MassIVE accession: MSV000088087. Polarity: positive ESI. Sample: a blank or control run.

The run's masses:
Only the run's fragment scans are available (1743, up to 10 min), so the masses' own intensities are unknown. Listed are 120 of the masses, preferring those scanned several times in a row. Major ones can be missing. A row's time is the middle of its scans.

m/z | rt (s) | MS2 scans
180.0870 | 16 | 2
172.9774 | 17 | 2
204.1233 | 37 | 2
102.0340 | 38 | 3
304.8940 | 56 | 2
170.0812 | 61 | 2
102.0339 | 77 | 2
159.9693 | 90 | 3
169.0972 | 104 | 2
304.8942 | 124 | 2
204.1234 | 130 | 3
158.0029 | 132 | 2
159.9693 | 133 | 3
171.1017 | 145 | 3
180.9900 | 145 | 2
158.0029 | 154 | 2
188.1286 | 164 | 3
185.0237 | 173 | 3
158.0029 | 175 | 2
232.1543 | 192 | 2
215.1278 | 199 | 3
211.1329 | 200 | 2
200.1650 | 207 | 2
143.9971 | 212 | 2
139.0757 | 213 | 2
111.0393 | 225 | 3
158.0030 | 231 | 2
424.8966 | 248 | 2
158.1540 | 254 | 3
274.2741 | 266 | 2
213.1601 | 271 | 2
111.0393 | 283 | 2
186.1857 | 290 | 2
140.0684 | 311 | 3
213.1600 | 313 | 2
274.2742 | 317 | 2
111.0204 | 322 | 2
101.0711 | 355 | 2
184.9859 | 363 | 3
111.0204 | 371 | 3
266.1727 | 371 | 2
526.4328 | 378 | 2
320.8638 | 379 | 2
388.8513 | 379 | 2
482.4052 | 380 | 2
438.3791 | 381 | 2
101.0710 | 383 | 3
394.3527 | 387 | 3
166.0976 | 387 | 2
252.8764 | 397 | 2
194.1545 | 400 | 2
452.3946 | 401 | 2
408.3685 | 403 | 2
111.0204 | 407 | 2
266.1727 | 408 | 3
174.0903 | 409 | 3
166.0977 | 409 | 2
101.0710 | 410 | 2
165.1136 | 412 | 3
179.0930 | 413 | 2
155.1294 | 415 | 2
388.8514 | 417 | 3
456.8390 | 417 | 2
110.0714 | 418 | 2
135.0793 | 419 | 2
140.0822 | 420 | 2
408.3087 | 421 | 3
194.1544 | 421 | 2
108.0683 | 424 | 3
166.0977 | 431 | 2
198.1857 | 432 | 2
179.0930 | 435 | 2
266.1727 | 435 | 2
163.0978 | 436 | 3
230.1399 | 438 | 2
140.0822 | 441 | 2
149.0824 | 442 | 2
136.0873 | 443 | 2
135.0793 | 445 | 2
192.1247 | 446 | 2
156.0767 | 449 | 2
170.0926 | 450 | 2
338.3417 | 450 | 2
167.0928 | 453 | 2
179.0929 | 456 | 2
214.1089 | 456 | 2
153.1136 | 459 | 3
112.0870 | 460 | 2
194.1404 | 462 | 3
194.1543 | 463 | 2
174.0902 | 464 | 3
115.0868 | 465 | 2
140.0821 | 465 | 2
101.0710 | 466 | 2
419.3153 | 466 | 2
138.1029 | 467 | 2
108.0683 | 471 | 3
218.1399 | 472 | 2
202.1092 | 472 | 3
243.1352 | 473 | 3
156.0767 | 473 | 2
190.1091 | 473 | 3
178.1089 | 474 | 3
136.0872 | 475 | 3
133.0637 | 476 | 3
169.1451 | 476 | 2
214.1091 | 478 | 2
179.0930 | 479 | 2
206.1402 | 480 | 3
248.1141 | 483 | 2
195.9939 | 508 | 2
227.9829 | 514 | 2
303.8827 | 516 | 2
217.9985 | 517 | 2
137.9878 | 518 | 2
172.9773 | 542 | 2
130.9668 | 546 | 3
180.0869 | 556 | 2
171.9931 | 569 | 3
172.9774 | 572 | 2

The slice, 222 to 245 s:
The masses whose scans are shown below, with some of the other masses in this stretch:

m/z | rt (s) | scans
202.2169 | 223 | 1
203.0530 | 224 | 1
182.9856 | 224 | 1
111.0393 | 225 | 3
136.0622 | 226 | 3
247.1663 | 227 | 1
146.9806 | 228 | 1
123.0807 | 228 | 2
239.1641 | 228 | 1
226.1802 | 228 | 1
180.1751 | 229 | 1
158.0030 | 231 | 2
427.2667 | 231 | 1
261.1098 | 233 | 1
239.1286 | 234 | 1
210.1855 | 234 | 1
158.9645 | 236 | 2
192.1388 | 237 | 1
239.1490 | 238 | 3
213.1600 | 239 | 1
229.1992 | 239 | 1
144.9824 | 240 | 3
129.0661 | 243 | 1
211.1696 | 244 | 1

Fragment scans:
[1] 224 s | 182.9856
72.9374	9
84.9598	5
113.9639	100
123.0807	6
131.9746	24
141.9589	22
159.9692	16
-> Likely inorganic or metal-containing ion.

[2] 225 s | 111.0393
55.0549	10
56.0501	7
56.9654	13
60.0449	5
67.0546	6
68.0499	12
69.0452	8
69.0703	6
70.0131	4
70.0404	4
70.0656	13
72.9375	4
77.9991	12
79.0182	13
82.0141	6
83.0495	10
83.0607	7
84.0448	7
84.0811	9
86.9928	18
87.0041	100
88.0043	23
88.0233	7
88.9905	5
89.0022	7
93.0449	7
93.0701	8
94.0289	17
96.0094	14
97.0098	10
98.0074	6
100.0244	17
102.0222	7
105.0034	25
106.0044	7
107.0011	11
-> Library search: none. Formula: undetermined.

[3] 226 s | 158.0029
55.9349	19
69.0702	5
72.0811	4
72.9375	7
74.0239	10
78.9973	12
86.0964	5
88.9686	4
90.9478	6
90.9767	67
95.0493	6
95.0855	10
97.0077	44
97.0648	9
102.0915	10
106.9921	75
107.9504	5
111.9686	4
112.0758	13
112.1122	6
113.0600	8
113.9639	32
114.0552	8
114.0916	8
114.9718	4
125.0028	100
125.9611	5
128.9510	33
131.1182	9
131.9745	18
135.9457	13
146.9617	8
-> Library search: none. Formula: undetermined.

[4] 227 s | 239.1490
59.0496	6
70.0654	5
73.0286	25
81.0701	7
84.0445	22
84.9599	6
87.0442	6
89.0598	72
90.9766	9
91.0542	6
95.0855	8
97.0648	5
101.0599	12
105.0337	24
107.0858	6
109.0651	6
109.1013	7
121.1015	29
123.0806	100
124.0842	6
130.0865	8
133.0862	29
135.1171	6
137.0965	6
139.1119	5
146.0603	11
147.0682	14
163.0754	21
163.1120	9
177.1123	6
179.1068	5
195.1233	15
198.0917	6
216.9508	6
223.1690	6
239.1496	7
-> C10H23O6+; most likely C10H22O6 as [M+H]+. No structure assigned.
Possible structures for C10H22O6 [M+H]+ (probability):
- pentaethylene glycol, OCCOCCOCCOCCOCCO 0.41
- 4-[2-[2-(2-hydroxyethoxy)ethoxy]ethoxy]butane-1,3-diol, OCCOCCOCCOCC(O)CCO 0.03
- not listed 0.56
Annotated peaks:
- 59.0496: C3H7O+ (C7H16O5 lost)
- 73.0286: C3H5O2+
- 81.0701: C6H9+
- 87.0442: C4H7O2+
- 89.0598: C4H9O2+ (C6H14O4 lost)
- 91.0542: C7H7+
- 95.0855: C7H11+
- 97.0648: C6H9O+
- 101.0599: C5H9O2+
- 105.0337: C7H5O+
- 107.0858: C8H11+
- 109.0651: C7H9O+
- 109.1013: C8H13+
- 121.1015: C9H13+
- 123.0806: C8H11O+
- 133.0862: C6H13O3+ (C4H10O3 lost)
- 137.0965: C9H13O+
- 139.1119: C9H15O+
- 177.1123: C8H17O4+ (C2H6O2 lost)
- 195.1233: C8H19O5+ (C2H4O lost)
- 239.1496: C10H23O6+ precursor

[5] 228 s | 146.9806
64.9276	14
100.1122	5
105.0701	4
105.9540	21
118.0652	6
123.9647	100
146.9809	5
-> Likely inorganic or metal-containing ion.

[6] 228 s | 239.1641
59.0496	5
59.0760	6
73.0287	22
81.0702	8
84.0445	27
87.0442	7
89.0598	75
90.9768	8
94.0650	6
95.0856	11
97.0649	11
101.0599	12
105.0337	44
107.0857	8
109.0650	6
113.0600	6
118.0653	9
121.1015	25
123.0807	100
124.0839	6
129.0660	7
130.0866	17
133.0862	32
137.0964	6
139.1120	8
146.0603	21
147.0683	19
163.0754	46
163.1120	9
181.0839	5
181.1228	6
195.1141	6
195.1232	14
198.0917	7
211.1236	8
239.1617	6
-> C14H23O3+; most likely C14H22O3 as [M+H]+. No structure assigned.
Annotated peaks:
- 59.0496: C3H7O+ (C11H16O2 lost)
- 73.0287: C3H5O2+ (C11H18O lost)
- 81.0702: C6H9+ (C8H14O3 lost)
- 87.0442: C4H7O2+ (C10H16O lost)
- 95.0856: C7H11+ (C7H12O3 lost)
- 97.0649: C6H9O+ (C8H14O2 lost)
- 101.0599: C5H9O2+ (C9H14O lost)
- 105.0337: C7H5O+
- 107.0857: C8H11+ (C6H12O3 lost)
- 109.0650: C7H9O+ (C7H14O2 lost)
- 113.0600: C6H9O2+ (C8H14O lost)
- 121.1015: C9H13+ (C5H10O3 lost)
- 123.0807: C8H11O+ (C6H12O2 lost)
- 137.0964: C9H13O+ (C5H10O2 lost)
- 139.1120: C9H15O+ (C5H8O2 lost)
- 163.1120: C11H15O+ (C3H8O2 lost)
- 181.1228: C11H17O2+ (C3H6O lost)
- 239.1617: C14H23O3+ precursor

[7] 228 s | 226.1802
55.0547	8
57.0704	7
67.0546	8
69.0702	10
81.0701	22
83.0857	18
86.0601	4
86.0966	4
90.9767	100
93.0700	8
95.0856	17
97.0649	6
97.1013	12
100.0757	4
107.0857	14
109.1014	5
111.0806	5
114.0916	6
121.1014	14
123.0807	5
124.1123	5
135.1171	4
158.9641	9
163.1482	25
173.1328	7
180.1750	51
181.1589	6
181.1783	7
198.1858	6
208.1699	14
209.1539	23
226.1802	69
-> Best ion formula, uncertain: C13H24NO2+.
Annotated peaks:
- 55.0547: C4H7+ (C9H17NO2 lost)
- 57.0704: C4H9+ (C9H15NO2 lost)
- 67.0546: C5H7+ (C8H17NO2 lost)
- 69.0702: C5H9+ (C8H15NO2 lost)
- 81.0701: C6H9+ (C7H15NO2 lost)
- 83.0857: C6H11+ (C7H13NO2 lost)
- 86.0601: C4H8NO+ (C9H16O lost)
- 86.0966: C5H12N+ (C8H12O2 lost)
- 93.0700: C7H9+ (C6H15NO2 lost)
- 95.0856: C7H11+ (C6H13NO2 lost)
- 97.0649: C6H9O+ (C7H15NO lost)
- 97.1013: C7H13+ (C6H11NO2 lost)
- 100.0757: C5H10NO+ (C8H14O lost)
- 107.0857: C8H11+ (C5H13NO2 lost)
- 109.1014: C8H13+ (C5H11NO2 lost)
- 111.0806: C7H11O+ (C6H13NO lost)
- 114.0916: C6H12NO+ (C7H12O lost)
- 121.1014: C9H13+ (C4H11NO2 lost)
- 123.0807: C8H11O+ (C5H13NO lost)
- 124.1123: C8H14N+ (C5H10O2 lost)
- 135.1171: C10H15+ (C3H9NO2 lost)
- 163.1482: C12H19+ (CH5NO2 lost)
- 173.1328: C13H17+ (2 H2O + NH3 lost)
- 180.1750: C12H22N+ (CH2O2 lost)
- 181.1589: C12H21O+ (CH3NO lost)
- 198.1858: C12H24NO+ (CO lost)
- 208.1699: C13H22NO+ (H2O lost)
- 209.1539: C13H21O2+ (NH3 lost)
- 226.1802: C13H24NO2+ precursor

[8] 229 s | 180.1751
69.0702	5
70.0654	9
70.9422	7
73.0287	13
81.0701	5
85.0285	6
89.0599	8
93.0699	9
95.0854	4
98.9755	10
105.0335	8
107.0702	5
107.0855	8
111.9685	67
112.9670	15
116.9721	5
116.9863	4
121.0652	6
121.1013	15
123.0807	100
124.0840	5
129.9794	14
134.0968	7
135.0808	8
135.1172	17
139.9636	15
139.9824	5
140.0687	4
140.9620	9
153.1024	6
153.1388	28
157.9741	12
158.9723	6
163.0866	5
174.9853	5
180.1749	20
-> Best ion formula, uncertain: C12H22N+. May be an in-source fragment. Much of the strong signal is not assigned to this ion.

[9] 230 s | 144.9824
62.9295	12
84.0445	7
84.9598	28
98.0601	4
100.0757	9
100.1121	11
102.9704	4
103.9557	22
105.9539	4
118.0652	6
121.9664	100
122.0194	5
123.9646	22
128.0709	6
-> Likely inorganic or metal-containing ion.

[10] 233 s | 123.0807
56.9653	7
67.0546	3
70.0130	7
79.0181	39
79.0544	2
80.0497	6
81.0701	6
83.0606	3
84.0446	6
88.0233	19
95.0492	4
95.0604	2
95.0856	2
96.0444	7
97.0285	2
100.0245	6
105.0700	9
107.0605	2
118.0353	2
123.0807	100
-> C8H11O+; most likely C8H10O as [M+H]+. No structure assigned.

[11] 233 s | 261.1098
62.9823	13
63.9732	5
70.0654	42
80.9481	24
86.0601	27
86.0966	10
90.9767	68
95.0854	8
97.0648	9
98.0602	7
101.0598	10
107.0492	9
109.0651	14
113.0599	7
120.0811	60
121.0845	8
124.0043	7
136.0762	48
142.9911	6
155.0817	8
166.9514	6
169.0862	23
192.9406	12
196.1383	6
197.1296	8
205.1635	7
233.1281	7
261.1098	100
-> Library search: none. Formula: undetermined. Low-mass fragments fit 155.0817 C7H11N2O2+, 136.0762 C8H10NO+, 120.0811 C8H10N+, 113.0599 C6H9O2+, 109.0651 C7H9O+, 107.0492 C7H7O+, 101.0598 C5H9O2+, 98.0602 C5H8NO+, 97.0648 C6H9O+, 95.0854 C7H11+, 86.0966 C5H12N+, 86.0601 C4H8NO+, 70.0654 C4H8N+.

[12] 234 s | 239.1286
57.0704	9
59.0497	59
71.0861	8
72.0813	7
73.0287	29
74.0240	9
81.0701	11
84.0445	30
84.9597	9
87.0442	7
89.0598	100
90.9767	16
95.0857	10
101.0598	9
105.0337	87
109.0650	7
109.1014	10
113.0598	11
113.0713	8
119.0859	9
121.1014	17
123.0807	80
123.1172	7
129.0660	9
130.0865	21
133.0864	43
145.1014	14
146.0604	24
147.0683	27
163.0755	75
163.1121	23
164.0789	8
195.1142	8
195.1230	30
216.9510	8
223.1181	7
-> C13H19O4+; most likely C13H18O4 as [M+H]+. No structure assigned.
Annotated peaks:
- 57.0704: C4H9+ (C9H10O4 lost)
- 59.0497: C3H7O+ (C10H12O3 lost)
- 71.0861: C5H11+ (C8H8O4 lost)
- 73.0287: C3H5O2+ (C10H14O2 lost)
- 81.0701: C6H9+ (C7H10O4 lost)
- 87.0442: C4H7O2+ (C9H12O2 lost)
- 89.0598: C4H9O2+ (C9H10O2 lost)
- 95.0857: C7H11+ (C6H8O4 lost)
- 101.0598: C5H9O2+ (C8H10O2 lost)
- 105.0337: C7H5O+ (C6H14O3 lost)
- 109.0650: C7H9O+ (C6H10O3 lost)
- 109.1014: C8H13+ (C5H6O4 lost)
- 113.0598: C6H9O2+ (C7H10O2 lost)
- 119.0859: C9H11+ (C4H8O4 lost)
- 121.1014: C9H13+ (C4H6O4 lost)
- 123.0807: C8H11O+ (C5H8O3 lost)
- 123.1172: C9H15+ (C4H4O4 lost)
- 133.0864: C6H13O3+ (C7H6O lost)
- 145.1014: C11H13+ (C2H6O4 lost)
- 163.0755: C10H11O2+ (C3H8O2 lost)
- 163.1121: C11H15O+ (C2H4O3 lost)

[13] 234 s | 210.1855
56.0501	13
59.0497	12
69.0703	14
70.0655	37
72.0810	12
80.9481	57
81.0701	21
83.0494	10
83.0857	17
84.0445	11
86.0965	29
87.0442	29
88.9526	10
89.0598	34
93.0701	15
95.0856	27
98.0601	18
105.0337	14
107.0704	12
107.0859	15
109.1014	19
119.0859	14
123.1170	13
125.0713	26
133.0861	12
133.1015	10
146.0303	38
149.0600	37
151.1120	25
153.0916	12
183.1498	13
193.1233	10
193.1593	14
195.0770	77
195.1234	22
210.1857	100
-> Ion formula C13H24NO+; adduct and structure open. A better scan would help confirm this.

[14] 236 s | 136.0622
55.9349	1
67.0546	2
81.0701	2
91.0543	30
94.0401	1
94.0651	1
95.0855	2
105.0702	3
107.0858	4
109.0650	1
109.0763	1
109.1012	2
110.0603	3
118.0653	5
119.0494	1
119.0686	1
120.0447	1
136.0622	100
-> Best ion formula, uncertain: C5H6N5+.

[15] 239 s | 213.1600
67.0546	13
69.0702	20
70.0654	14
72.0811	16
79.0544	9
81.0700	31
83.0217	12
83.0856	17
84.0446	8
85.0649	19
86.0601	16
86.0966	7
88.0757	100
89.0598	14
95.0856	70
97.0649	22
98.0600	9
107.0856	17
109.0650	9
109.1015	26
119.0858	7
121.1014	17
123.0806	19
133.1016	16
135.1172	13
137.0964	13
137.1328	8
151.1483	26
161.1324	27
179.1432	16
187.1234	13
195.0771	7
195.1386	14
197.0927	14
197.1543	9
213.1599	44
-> Best ion formula, uncertain: C11H21N2O2+. The call may need more than this one scan.
Possible structures for C11H20N2O2 [M+H]+ (probability):
- N-cyclohexylmorpholine-4-carboxamide, O=C(NC1CCCCC1)N1CCOCC1 0.37
- not listed 0.63
Annotated peaks:
- 67.0546: C5H7+ (C6H14N2O2 lost)
- 69.0702: C5H9+ (C6H12N2O2 lost)
- 70.0654: C4H8N+ (C7H13NO2 lost)
- 72.0811: C4H10N+ (C7H11NO2 lost)
- 79.0544: C6H7+ (C5H14N2O2 lost)
- 81.0700: C6H9+ (C5H12N2O2 lost)
- 83.0856: C6H11+ (C5H10N2O2 lost)
- 84.0446: C4H6NO+ (C7H15NO lost)
- 85.0649: C5H9O+ (C6H12N2O lost)
- 86.0601: C4H8NO+ (C7H13NO lost)
- 86.0966: C5H12N+ (C6H9NO2 lost)
- 88.0757: C4H10NO+ (C7H11NO lost)
- 95.0856: C7H11+ (C4H10N2O2 lost)
- 97.0649: C6H9O+ (C5H12N2O lost)
- 98.0600: C5H8NO+ (C6H13NO lost)
- 107.0856: C8H11+ (C3H10N2O2 lost)
- 109.0650: C7H9O+ (C4H12N2O lost)
- 109.1015: C8H13+ (C3H8N2O2 lost)
- 119.0858: C9H11+
- 121.1014: C9H13+ (C2H8N2O2 lost)
- 123.0806: C8H11O+ (C3H10N2O lost)
- 133.1016: C10H13+
- 135.1172: C10H15+ (CH6N2O2 lost)
- 137.0964: C9H13O+ (C2H8N2O lost)
- 137.1328: C10H17+ (CH4N2O2 lost)
- 213.1599: C11H21N2O2+ precursor

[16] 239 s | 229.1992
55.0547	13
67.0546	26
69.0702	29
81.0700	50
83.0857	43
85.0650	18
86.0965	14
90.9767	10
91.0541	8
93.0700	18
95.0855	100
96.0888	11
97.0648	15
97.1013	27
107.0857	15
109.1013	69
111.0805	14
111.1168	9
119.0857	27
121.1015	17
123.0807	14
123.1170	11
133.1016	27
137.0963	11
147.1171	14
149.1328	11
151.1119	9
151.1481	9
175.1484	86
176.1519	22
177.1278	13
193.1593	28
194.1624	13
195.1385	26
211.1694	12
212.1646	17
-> [M+H]+ of C13H25NO2; a weak lead is 13-aminotridec-8-enoic acid, NCCCCC=CCCCCCCC(=O)O or something close to it. The selected precursor is its M+1 isotope peak.

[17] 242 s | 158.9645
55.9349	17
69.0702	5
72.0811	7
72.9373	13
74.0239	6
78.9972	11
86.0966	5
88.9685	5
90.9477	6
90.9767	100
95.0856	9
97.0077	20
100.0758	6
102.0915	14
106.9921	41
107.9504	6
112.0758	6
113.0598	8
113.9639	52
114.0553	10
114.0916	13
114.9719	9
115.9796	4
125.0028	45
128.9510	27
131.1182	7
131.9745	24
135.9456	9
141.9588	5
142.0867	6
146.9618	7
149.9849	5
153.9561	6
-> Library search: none. Formula: undetermined. Mass differences fit HPO3 to 78.9972.

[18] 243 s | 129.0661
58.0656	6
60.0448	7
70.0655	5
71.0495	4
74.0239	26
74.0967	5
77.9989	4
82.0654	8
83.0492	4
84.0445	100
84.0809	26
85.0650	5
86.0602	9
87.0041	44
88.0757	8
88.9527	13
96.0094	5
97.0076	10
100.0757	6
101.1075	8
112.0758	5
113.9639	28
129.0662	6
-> Ion formula C5H9N2O2+; adduct and structure open.
Annotated peaks:
- 58.0656: C3H8N+ (C2HNO2 lost)
- 60.0448: C2H6NO+ (C3H3NO lost)
- 70.0655: C4H8N+ (CHNO2 lost)
- 71.0495: C4H7O+ (CH2N2O lost)
- 74.0239: C2H4NO2+ (C3H5N lost)
- 84.0445: C4H6NO+ (CH3NO lost)
- 86.0602: C4H8NO+ (HNCO lost)
- 129.0662: C5H9N2O2+ precursor

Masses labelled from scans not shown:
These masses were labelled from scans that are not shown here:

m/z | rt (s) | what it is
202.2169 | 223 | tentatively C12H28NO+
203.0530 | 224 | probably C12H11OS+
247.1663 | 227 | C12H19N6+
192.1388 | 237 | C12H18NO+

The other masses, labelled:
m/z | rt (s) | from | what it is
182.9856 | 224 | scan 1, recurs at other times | probably an inorganic or metal-containing ion (perhaps background, or a peak's tail)
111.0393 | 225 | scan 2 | unassigned
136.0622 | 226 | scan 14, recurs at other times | tentatively C5H6N5+ (perhaps background, or a peak's tail)
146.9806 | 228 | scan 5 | probably an inorganic or metal-containing ion
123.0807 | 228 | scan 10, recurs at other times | probably C8H10O [M+H]+ (perhaps background, or a peak's tail)
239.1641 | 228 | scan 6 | probably C14H22O3 [M+H]+
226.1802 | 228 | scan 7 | tentatively C13H24NO2+
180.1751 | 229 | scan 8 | tentatively C12H22N+ (the spectrum may be mixed)
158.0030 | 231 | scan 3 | unassigned
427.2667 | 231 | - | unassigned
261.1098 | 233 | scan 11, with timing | probably [M+Na]+ of the molecule that gives 239.1286 (C13H18O4)
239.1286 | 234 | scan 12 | probably C13H18O4 [M+H]+
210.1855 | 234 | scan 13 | probably C13H24NO+
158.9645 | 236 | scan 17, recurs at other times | unassigned (perhaps background, or a peak's tail)
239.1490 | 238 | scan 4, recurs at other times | probably C10H22O6 [M+H]+ (perhaps background, or a peak's tail)
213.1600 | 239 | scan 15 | tentatively C11H21N2O2+
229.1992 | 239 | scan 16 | perhaps an isotope peak of C13H26NO2+
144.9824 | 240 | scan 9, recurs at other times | probably an inorganic or metal-containing ion (perhaps background, or a peak's tail)
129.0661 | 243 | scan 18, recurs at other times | C5H9N2O2+ (perhaps background, or a peak's tail)
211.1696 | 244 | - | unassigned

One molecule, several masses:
- At 234 s, 2 masses probably come from one molecule, C13H18O4: 239.1286 [M+H]+ and 261.1098 [M+Na]+.